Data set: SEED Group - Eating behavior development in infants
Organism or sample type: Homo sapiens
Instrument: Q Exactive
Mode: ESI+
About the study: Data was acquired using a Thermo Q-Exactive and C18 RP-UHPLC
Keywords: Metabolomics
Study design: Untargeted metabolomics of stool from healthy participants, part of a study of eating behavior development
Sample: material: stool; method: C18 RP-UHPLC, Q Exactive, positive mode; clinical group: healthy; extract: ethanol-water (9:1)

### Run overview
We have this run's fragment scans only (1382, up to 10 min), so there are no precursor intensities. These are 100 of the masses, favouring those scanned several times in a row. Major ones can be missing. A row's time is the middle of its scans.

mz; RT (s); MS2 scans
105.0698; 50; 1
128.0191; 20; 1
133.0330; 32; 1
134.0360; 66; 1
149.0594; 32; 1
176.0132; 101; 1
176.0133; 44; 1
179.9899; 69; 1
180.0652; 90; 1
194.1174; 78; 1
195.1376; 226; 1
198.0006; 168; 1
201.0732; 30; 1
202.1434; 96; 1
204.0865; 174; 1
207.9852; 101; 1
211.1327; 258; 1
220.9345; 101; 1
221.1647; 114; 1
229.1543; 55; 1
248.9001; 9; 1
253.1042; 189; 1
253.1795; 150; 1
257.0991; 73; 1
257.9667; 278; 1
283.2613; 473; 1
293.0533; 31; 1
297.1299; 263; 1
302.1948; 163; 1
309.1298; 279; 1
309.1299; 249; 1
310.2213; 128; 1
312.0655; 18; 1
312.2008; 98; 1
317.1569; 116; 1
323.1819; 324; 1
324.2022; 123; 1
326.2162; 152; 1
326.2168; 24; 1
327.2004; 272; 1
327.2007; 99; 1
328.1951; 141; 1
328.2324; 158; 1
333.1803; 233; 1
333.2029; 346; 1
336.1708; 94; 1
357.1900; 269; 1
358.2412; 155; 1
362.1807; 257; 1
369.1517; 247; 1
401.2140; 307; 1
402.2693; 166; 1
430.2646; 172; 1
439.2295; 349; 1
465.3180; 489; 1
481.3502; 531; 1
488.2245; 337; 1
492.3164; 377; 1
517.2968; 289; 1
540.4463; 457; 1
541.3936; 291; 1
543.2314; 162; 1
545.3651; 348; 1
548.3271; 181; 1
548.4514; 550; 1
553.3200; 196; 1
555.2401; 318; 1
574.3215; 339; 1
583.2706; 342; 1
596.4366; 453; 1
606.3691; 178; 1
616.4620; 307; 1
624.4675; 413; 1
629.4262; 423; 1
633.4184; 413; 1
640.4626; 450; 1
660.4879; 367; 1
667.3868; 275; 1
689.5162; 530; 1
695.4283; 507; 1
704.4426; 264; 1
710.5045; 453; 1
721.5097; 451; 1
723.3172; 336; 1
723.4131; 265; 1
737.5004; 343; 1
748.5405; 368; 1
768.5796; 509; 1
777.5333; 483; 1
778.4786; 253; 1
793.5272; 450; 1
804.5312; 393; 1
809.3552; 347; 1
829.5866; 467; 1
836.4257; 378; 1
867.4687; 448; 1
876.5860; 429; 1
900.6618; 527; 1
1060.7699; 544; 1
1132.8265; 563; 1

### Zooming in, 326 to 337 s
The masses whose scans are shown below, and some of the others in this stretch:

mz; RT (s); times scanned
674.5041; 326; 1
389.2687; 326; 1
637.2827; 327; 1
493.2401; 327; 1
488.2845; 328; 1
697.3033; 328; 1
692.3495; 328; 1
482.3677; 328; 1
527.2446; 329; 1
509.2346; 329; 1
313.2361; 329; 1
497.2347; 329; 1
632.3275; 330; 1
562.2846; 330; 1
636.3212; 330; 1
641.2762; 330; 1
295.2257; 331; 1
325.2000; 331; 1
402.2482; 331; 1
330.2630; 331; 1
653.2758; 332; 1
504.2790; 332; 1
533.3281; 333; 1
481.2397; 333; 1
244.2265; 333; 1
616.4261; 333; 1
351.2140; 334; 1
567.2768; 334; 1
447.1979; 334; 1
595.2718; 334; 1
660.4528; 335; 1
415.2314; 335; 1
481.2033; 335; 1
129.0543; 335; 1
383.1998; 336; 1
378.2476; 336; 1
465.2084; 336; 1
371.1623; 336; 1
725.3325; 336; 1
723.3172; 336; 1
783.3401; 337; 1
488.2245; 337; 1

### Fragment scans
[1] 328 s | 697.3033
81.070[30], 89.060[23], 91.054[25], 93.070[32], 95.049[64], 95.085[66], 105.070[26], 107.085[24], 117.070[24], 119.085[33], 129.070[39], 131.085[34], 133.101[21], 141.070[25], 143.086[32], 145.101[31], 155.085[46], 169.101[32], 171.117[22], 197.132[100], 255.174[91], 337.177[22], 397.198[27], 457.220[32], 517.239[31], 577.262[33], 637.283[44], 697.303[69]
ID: Level 4: C27H53O18P | [M+H]+.
Peak assignments:
  m/z 697.303 precursor
  m/z 637.283 C25H50O16P+ loss of C2H4O2
  m/z 577.262 C23H46O14P+
  m/z 517.239 C21H42O12P+
  m/z 457.220 C19H38O10P+
  m/z 397.198 C17H34O8P+
  m/z 337.177 C15H30O6P+
  m/z 255.174 C18H23O+
  m/z 197.132 C15H17+
  m/z 171.117 C13H15+
  m/z 169.101 C13H13+
  m/z 155.085 C12H11+
  m/z 145.101 C11H13+
  m/z 143.086 C11H11+
  m/z 141.070 C11H9+
  m/z 131.085 C10H11+
  m/z 129.070 C10H9+
  m/z 119.085 C9H11+
  m/z 117.070 C9H9+
  m/z 107.085 C8H11+
  m/z 105.070 C8H9+
  m/z 95.085 C7H11+
  m/z 95.049 C6H7O+
  m/z 93.070 C7H9+
  m/z 91.054 C7H7+
  m/z 89.060 C4H9O2+
  m/z 81.070 C6H9+

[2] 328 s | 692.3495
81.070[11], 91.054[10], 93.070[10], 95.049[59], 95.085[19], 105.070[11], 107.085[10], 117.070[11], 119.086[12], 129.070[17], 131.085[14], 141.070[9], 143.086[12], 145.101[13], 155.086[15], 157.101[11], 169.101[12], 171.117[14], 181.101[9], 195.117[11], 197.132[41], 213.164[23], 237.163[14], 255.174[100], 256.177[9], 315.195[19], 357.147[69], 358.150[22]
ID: Fragments with one fitting formula: 171.117 C13H15+, 169.101 C13H13+, 157.101 C12H13+, 155.086 C12H11+, 145.101 C11H13+, 143.086 C11H11+, 141.070 C11H9+, 131.085 C10H11+, 129.070 C10H9+, 119.086 C9H11+, 117.070 C9H9+, 107.085 C8H11+, 105.070 C8H9+, 95.085 C7H11+, 93.070 C7H9+, 91.054 C7H7+, 81.070 C6H9+. Tentative formulas, best first: C32H54NO15+, score 0.15.

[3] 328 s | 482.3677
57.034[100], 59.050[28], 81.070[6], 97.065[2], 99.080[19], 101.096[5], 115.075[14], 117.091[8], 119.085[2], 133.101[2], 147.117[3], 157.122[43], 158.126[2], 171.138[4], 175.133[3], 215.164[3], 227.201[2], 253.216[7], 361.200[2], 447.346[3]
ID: Likely formula C24H48O8 ([M+NH4]+, ion C24H52NO8+). (p = 0.88).
Peak assignments:
  m/z 253.216 C16H29O2+
  m/z 171.138 C10H19O2+
  m/z 157.122 C9H17O2+
  m/z 117.091 C6H13O2+
  m/z 115.075 C6H11O2+
  m/z 101.096 C6H13O+
  m/z 99.080 C6H11O+
  m/z 81.070 C6H9+
  m/z 59.050 C3H7O+
  m/z 57.034 C3H5O+
Structure candidates for C24H48O8 [M+NH4]+, most likely first:
  C=CCOCC(C)OCC(C)OCC(C)OCC(C)OCC(C)OCC(C)OCC(C)O (in silico), p=0.10
  1,5,9,13,17,21,25,29-octaoxacyclodotriacontane, C1COCCCOCCCOCCCOCCCOCCCOCCCOCCCOC1, p=0.08
  not listed, p=0.82

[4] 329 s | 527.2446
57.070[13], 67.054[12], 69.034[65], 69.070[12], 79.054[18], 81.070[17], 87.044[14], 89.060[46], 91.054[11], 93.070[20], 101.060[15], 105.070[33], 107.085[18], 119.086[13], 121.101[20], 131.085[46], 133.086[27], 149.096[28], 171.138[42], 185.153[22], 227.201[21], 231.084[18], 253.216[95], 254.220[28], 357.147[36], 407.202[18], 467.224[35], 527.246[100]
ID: Likely formula C24H40O11 ([M+Na]+, ion C24H40NaO11+). (p = 0.81).
Peak assignments:
  m/z 527.246 precursor
  m/z 467.224 C22H36NaO9+ loss of C2H4O2
  m/z 407.202 C20H32NaO7+
  m/z 253.216 C16H29O2+
  m/z 231.084 C8H16NaO6+
  m/z 227.201 C14H27O2+
  m/z 185.153 C11H21O2+
  m/z 171.138 C10H19O2+
  m/z 149.096 C10H13O+
  m/z 131.085 C10H11+
  m/z 121.101 C9H13+
  m/z 119.086 C9H11+
  m/z 107.085 C8H11+
  m/z 105.070 C8H9+
  m/z 101.060 C5H9O2+
  m/z 93.070 C7H9+
  m/z 91.054 C7H7+
  m/z 89.060 C4H9O2+
  m/z 87.044 C4H7O2+
  m/z 81.070 C6H9+
  m/z 79.054 C6H7+
  m/z 69.070 C5H9+
  m/z 69.034 C4H5O+
  m/z 67.054 C5H7+
  m/z 57.070 C4H9+

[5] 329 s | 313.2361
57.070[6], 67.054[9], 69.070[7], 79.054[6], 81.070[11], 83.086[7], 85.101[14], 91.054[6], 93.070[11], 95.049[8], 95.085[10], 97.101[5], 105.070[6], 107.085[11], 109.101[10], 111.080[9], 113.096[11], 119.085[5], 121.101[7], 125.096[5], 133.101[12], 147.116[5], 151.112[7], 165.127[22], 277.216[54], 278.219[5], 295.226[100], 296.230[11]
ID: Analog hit: FA 18:2;O3 | [M+H-H2O]+ | delta +2.0157 | +H2. Ion formula C18H33O4+. Treat the relationship as a lead only.
Peak assignments:
  m/z 295.226 C18H31O3+ loss of H2O
  m/z 277.216 C18H29O2+ loss of 2 H2O
  m/z 165.127 C11H17O+
  m/z 151.112 C10H15O+
  m/z 147.116 C11H15+
  m/z 125.096 C8H13O+
  m/z 121.101 C9H13+
  m/z 119.085 C9H11+
  m/z 113.096 C7H13O+
  m/z 111.080 C7H11O+
  m/z 109.101 C8H13+
  m/z 107.085 C8H11+
  m/z 105.070 C8H9+
  m/z 97.101 C7H13+
  m/z 95.085 C7H11+
  m/z 95.049 C6H7O+
  m/z 93.070 C7H9+
  m/z 91.054 C7H7+
  m/z 85.101 C6H13+
  m/z 83.086 C6H11+
  m/z 81.070 C6H9+
  m/z 79.054 C6H7+
  m/z 69.070 C5H9+
  m/z 67.054 C5H7+
  m/z 57.070 C4H9+

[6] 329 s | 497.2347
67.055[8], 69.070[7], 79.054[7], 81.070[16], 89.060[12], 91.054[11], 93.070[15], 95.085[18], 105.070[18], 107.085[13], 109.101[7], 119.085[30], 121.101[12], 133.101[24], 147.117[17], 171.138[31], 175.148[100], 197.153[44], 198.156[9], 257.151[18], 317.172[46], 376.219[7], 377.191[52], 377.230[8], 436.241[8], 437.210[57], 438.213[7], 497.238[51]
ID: Losses from the precursor: C6H12O6 to 317.172. Fragments with one fitting formula: 147.117 C11H15+, 121.101 C9H13+, 119.085 C9H11+, 109.101 C8H13+, 107.085 C8H11+, 105.070 C8H9+, 95.085 C7H11+, 93.070 C7H9+, 91.054 C7H7+, 89.060 C4H9O2+, 81.070 C6H9+, 79.054 C6H7+, 69.070 C5H9+, 67.055 C5H7+. Tentative formulas, best first: C20H37N2O12+, score 0.11.

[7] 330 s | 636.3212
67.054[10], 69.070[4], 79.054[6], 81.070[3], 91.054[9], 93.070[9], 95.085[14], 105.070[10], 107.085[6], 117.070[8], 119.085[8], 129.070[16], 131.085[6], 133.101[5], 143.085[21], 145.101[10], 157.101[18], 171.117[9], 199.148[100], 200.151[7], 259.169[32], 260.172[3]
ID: Fragments with one fitting formula: 171.117 C13H15+, 157.101 C12H13+, 145.101 C11H13+, 143.085 C11H11+, 131.085 C10H11+, 129.070 C10H9+, 119.085 C9H11+, 117.070 C9H9+, 107.085 C8H11+, 105.070 C8H9+, 95.085 C7H11+, 93.070 C7H9+, 91.054 C7H7+, 79.054 C6H7+, 67.054 C5H7+. Tentative formulas, best first: C29H50NO14+, score 0.40.

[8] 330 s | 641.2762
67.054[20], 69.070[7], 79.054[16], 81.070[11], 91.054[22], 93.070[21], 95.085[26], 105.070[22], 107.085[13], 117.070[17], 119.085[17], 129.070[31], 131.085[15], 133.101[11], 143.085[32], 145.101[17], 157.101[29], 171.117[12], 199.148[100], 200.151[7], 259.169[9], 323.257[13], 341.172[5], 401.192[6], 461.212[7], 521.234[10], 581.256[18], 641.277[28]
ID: Losses from the precursor: C2H4O2 to 581.256. Fragments with one fitting formula: 171.117 C13H15+, 157.101 C12H13+, 145.101 C11H13+, 143.085 C11H11+, 131.085 C10H11+, 129.070 C10H9+, 119.085 C9H11+, 117.070 C9H9+, 107.085 C8H11+, 105.070 C8H9+, 95.085 C7H11+, 93.070 C7H9+, 91.054 C7H7+, 81.070 C6H9+, 79.054 C6H7+, 69.070 C5H9+, 67.054 C5H7+. Possible markers: 91.054 (benzyl or tropylium). Tentative formulas, best first: C26H45N2O16+, score 0.25; C31H45O14+, score 0.09.

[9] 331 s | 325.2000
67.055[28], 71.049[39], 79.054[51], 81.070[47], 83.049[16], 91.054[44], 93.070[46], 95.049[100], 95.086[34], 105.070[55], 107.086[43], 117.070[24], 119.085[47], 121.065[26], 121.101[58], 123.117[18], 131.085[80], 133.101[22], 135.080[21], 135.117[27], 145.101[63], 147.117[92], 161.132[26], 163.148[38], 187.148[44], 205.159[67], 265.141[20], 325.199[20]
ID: Likely formula C18H28O5 ([M+H]+, ion C18H29O5+). A better scan would help confirm this. (p = 0.74).
Peak assignments:
  m/z 325.199 precursor
  m/z 205.159 C14H21O+
  m/z 187.148 C14H19+
  m/z 163.148 C12H19+
  m/z 161.132 C12H17+
  m/z 147.117 C11H15+
  m/z 145.101 C11H13+
  m/z 135.117 C10H15+
  m/z 135.080 C9H11O+
  m/z 131.085 C10H11+
  m/z 123.117 C9H15+
  m/z 121.101 C9H13+
  m/z 121.065 C8H9O+
  m/z 119.085 C9H11+
  m/z 117.070 C9H9+
  m/z 107.086 C8H11+
  m/z 105.070 C8H9+
  m/z 95.086 C7H11+
  m/z 95.049 C6H7O+
  m/z 93.070 C7H9+
  m/z 91.054 C7H7+
  m/z 83.049 C5H7O+
  m/z 81.070 C6H9+
  m/z 79.054 C6H7+
  m/z 71.049 C4H7O+
  m/z 67.055 C5H7+

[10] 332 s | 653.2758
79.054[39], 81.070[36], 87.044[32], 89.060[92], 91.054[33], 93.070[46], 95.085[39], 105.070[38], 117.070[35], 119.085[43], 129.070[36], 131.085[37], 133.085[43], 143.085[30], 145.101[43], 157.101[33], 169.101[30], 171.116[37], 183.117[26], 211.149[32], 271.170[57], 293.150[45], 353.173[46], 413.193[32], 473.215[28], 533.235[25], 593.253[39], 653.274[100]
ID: Losses from the precursor: C2H4O2 to 593.253, C6H12O6 to 473.215. Fragments with one fitting formula: 171.116 C13H15+, 169.101 C13H13+, 157.101 C12H13+, 145.101 C11H13+, 143.085 C11H11+, 131.085 C10H11+, 129.070 C10H9+, 119.085 C9H11+, 117.070 C9H9+, 105.070 C8H9+, 95.085 C7H11+, 93.070 C7H9+, 91.054 C7H7+, 89.060 C4H9O2+, 87.044 C4H7O2+, 81.070 C6H9+, 79.054 C6H7+. Possible markers: 91.054 (benzyl or tropylium), 89.060 (polyethylene glycol unit). Tentative formulas, best first: C27H45N2O16+, score 0.30; C25H50O17P+, score 0.09; C39H41O9+, score 0.08.

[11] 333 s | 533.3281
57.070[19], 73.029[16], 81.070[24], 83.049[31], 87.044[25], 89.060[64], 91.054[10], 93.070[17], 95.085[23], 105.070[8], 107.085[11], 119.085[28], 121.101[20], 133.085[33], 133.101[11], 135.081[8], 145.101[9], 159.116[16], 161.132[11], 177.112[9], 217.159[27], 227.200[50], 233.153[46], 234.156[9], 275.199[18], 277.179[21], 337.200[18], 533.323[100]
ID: Fragments with one fitting formula: 161.132 C12H17+, 159.116 C12H15+, 145.101 C11H13+, 135.081 C9H11O+, 121.101 C9H13+, 119.085 C9H11+, 107.085 C8H11+, 105.070 C8H9+, 95.085 C7H11+, 93.070 C7H9+, 91.054 C7H7+, 89.060 C4H9O2+, 87.044 C4H7O2+, 83.049 C5H7O+, 81.070 C6H9+, 73.029 C3H5O2+, 57.070 C4H9+. Possible markers: 91.054 (benzyl or tropylium), 89.060 (polyethylene glycol unit). Tentative formulas, best first: C27H49O10+, score 0.09.

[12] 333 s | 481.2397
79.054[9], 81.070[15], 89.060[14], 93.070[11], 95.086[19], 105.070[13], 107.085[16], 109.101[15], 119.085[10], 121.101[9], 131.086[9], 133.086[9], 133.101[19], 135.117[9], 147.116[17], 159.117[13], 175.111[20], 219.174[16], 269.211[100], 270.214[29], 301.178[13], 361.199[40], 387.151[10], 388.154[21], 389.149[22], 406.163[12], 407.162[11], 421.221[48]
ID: Best ion formula, uncertain: C23H38NaO9+. (p = 0.59).
Peak assignments:
  m/z 301.178 C17H26NaO3+
  m/z 269.211 C16H29O3+
  m/z 219.174 C15H23O+
  m/z 175.111 C12H15O+
  m/z 159.117 C12H15+
  m/z 147.116 C11H15+
  m/z 135.117 C10H15+
  m/z 131.086 C10H11+
  m/z 121.101 C9H13+
  m/z 119.085 C9H11+
  m/z 109.101 C8H13+
  m/z 107.085 C8H11+
  m/z 105.070 C8H9+
  m/z 95.086 C7H11+
  m/z 93.070 C7H9+
  m/z 89.060 C4H9O2+
  m/z 81.070 C6H9+
  m/z 79.054 C6H7+

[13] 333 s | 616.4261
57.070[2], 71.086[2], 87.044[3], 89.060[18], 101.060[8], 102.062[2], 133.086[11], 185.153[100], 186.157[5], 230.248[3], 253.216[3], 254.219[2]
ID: [M+NH4]+ of C29H58O12; best candidate, uncertain: CCCCCCCCC(=O)OCCOCCOCCOCCOCCOCCOCCOCCOCCOCCO. (p = 0.63).
Peak assignments:
  m/z 185.153 C11H21O2+
  m/z 101.060 C5H9O2+
  m/z 89.060 C4H9O2+
Structure candidates for C29H58O12 [M+NH4]+, most likely first:
  CCCCCCCCC(=O)OCCOCCOCCOCCOCCOCCOCCOCCOCCOCCO, p=0.63
  not listed, p=0.37

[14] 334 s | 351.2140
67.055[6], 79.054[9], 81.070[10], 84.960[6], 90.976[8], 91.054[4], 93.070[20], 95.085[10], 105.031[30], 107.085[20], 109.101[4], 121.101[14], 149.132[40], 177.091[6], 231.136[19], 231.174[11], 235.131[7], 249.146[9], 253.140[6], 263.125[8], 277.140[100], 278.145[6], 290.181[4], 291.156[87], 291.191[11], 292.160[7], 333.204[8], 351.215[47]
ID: Best ion formula, uncertain: C20H31O5+. The call may need more than this one scan.

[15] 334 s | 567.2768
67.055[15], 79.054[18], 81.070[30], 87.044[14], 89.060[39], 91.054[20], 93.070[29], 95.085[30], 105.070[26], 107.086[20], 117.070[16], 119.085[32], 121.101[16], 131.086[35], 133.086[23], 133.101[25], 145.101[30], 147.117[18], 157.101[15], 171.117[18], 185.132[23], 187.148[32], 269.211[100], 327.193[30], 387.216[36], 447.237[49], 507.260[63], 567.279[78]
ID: Likely formula C27H44O11 ([M+Na]+, ion C27H44NaO11+). This ion alone may not settle the call. (p = 0.78).
Peak assignments:
  m/z 567.279 precursor
  m/z 507.260 C27H39O9+
  m/z 387.216 C21H32NaO5+
  m/z 327.193 C19H28NaO3+
  m/z 269.211 C16H29O3+
  m/z 187.148 C14H19+
  m/z 185.132 C14H17+
  m/z 171.117 C13H15+
  m/z 157.101 C12H13+
  m/z 147.117 C11H15+
  m/z 145.101 C11H13+
  m/z 131.086 C10H11+
  m/z 121.101 C9H13+
  m/z 119.085 C9H11+
  m/z 117.070 C9H9+
  m/z 107.086 C8H11+
  m/z 105.070 C8H9+
  m/z 95.085 C7H11+
  m/z 93.070 C7H9+
  m/z 91.054 C7H7+
  m/z 89.060 C4H9O2+
  m/z 87.044 C4H7O2+
  m/z 81.070 C6H9+
  m/z 79.054 C6H7+
  m/z 67.055 C5H7+

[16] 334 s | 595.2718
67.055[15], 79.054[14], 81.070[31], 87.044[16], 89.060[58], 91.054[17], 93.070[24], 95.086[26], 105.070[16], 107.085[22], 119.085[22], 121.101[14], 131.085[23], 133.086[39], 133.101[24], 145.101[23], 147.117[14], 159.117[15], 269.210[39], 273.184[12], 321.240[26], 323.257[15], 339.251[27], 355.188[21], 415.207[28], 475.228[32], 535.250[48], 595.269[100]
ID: Best ion formula, uncertain: C28H44NaO12+. This ion alone may not settle the call. (p = 0.84).
Peak assignments:
  m/z 595.269 precursor
  m/z 535.250 C26H40NaO10+ loss of C2H4O2
  m/z 475.228 C24H36NaO8+
  m/z 415.207 C22H32NaO6+
  m/z 355.188 C20H28NaO4+
  m/z 269.210 C16H29O3+
  m/z 159.117 C12H15+
  m/z 147.117 C11H15+
  m/z 145.101 C11H13+
  m/z 131.085 C10H11+
  m/z 121.101 C9H13+
  m/z 119.085 C9H11+
  m/z 107.085 C8H11+
  m/z 105.070 C8H9+
  m/z 95.086 C7H11+
  m/z 93.070 C7H9+
  m/z 91.054 C7H7+
  m/z 89.060 C4H9O2+
  m/z 87.044 C4H7O2+
  m/z 81.070 C6H9+
  m/z 79.054 C6H7+
  m/z 67.055 C5H7+

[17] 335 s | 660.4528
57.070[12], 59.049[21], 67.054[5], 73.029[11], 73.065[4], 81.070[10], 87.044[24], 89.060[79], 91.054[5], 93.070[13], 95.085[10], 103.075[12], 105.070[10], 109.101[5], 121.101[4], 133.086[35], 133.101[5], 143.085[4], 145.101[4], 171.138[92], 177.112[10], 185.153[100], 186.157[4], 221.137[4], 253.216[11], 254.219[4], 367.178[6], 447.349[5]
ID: Best ion formula, uncertain: C31H66NO13+. (p = 0.58).
Peak assignments:
  m/z 253.216 C16H29O2+
  m/z 221.137 C10H21O5+
  m/z 185.153 C11H21O2+
  m/z 177.112 C8H17O4+
  m/z 171.138 C10H19O2+
  m/z 143.085 C11H11+
  m/z 121.101 C9H13+
  m/z 109.101 C8H13+
  m/z 105.070 C8H9+
  m/z 103.075 C5H11O2+
  m/z 95.085 C7H11+
  m/z 93.070 C7H9+
  m/z 91.054 C7H7+
  m/z 89.060 C4H9O2+
  m/z 87.044 C4H7O2+
  m/z 81.070 C6H9+
  m/z 73.029 C3H5O2+
  m/z 67.054 C5H7+
  m/z 59.049 C3H7O+
  m/z 57.070 C4H9+
Structure candidates for C31H62O13 [M+NH4]+, most likely first:
  CCCCCCCCC(=O)OCCOCCOCCOCCOCCOCCOCCOCCOCCOCCOCCO, p=0.14
  OCCOCCOCCOCCOCCOCCOCCOCCOCCOCCOCCOCCOCC1CCCCC1, p=0.04
  not listed, p=0.82

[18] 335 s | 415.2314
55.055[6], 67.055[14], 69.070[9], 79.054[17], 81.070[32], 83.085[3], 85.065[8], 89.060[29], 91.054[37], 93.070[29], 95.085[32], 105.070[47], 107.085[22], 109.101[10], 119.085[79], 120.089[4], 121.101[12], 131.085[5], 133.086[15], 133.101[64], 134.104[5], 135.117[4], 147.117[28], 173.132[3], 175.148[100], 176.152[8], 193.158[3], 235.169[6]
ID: Likely formula C21H34O8 ([M+H]+, ion C21H35O8+). (p = 0.86).
Peak assignments:
  m/z 235.169 C15H23O2+
  m/z 175.148 C13H19+
  m/z 147.117 C11H15+
  m/z 131.085 C10H11+
  m/z 121.101 C9H13+
  m/z 119.085 C9H11+
  m/z 109.101 C8H13+
  m/z 107.085 C8H11+
  m/z 105.070 C8H9+
  m/z 95.085 C7H11+
  m/z 93.070 C7H9+
  m/z 91.054 C7H7+
  m/z 89.060 C4H9O2+
  m/z 85.065 C5H9O+
  m/z 81.070 C6H9+
  m/z 79.054 C6H7+
  m/z 69.070 C5H9+
  m/z 67.055 C5H7+
  m/z 55.055 C4H7+
Structure candidates for C21H34O8 [M+H]+, most likely first:
  CC(=O)OC(C)C=CC1=C(C)CC(OC2OC(CO)C(O)C(O)C2O)CC1(C)C (in silico), p=0.11
  not listed, p=0.89

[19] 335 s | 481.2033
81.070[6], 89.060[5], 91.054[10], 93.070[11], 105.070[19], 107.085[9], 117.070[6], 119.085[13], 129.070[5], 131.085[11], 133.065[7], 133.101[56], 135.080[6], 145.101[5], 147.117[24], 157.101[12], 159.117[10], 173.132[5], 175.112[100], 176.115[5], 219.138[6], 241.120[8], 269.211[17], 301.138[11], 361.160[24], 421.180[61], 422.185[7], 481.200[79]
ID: Losses from the precursor: C6H12O6 to 301.138. Fragments with one fitting formula: 173.132 C13H17+, 159.117 C12H15+, 157.101 C12H13+, 147.117 C11H15+, 135.080 C9H11O+, 131.085 C10H11+, 129.070 C10H9+, 119.085 C9H11+, 117.070 C9H9+, 107.085 C8H11+, 105.070 C8H9+, 93.070 C7H9+, 91.054 C7H7+, 81.070 C6H9+. Tentative formulas, best first: C19H33N2O12+, score 0.38.

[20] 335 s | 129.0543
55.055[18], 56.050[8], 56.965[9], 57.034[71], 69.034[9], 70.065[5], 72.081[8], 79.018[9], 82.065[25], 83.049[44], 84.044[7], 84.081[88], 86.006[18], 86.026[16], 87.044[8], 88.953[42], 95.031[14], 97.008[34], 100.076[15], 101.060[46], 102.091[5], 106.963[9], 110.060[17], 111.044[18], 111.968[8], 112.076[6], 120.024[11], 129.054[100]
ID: Losses from the precursor: H2O to 111.044, CO to 101.060, CH2O2 to 83.049, C2H2O3 to 55.055. Fragments with one fitting formula: 87.044 C4H7O2+, 84.044 C4H6NO+, 83.049 C5H7O+, 69.034 C4H5O+, 57.034 C3H5O+, 56.050 C3H6N+, 55.055 C4H7+.

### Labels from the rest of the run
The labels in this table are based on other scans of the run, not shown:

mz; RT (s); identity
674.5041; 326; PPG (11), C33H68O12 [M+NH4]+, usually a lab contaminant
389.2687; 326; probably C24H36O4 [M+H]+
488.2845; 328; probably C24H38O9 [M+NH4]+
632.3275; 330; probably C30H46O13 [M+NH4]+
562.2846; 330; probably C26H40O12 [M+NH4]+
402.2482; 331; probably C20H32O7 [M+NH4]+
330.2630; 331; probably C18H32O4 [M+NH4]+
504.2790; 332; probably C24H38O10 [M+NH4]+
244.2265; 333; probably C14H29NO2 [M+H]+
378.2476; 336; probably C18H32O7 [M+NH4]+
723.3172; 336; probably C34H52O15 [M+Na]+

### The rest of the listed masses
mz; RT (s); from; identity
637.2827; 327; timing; probably [M+Na]+ of the molecule that gives 632.3275 (C30H46O13)
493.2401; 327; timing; probably [M+Na]+ of the molecule that gives 488.2845 (C24H38O9)
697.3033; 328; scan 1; probably C27H53O18P [M+H]+
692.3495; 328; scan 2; not assigned
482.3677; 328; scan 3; probably C24H48O8 [M+NH4]+
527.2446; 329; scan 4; probably C24H40O11 [M+Na]+
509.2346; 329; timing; probably [M+Na]+ of the molecule that gives 504.2790 (C24H38O10)
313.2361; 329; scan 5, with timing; probably [M+H]+ of the molecule that gives 330.2630 (C18H32O4)
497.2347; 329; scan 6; not assigned
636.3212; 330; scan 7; not assigned
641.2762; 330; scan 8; not assigned
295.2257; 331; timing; probably [M+H-H2O]+ of the molecule that gives 330.2630 (C18H32O4)
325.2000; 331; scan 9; probably C18H28O5 [M+H]+
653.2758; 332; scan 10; not assigned
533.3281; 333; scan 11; not assigned
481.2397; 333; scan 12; tentatively C23H38NaO9+
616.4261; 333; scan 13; tentatively CCCCCCCCC(=O)OCCOCCOCCOCCOCCOCCOCCOCCOCCOCCO, C29H58O12 [M+NH4]+, usually a lab contaminant
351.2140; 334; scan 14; tentatively C20H31O5+
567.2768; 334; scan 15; probably C27H44O11 [M+Na]+
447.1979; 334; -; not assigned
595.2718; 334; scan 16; tentatively C28H44NaO12+
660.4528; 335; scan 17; tentatively C31H66NO13+
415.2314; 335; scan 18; probably C21H34O8 [M+H]+
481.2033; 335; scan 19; not assigned
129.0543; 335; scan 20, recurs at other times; not assigned (perhaps background, or a peak's tail)
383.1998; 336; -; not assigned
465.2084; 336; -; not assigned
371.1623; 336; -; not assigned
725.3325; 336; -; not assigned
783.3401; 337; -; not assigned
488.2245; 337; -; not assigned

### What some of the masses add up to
- At 328 s, 2 masses probably come from one molecule, C24H38O9: 488.2845 [M+NH4]+ and 493.2401 [M+Na]+.
- At 330 s, 2 masses probably come from one molecule, C30H46O13: 632.3275 [M+NH4]+ and 637.2827 [M+Na]+.
- At 331 s, 3 masses probably come from one molecule, C18H32O4: 330.2630 [M+NH4]+, 313.2361 [M+H]+ and 295.2257 [M+H-H2O]+.
- At 332 s, 2 masses probably come from one molecule, C24H38O10: 504.2790 [M+NH4]+ and 509.2346 [M+Na]+.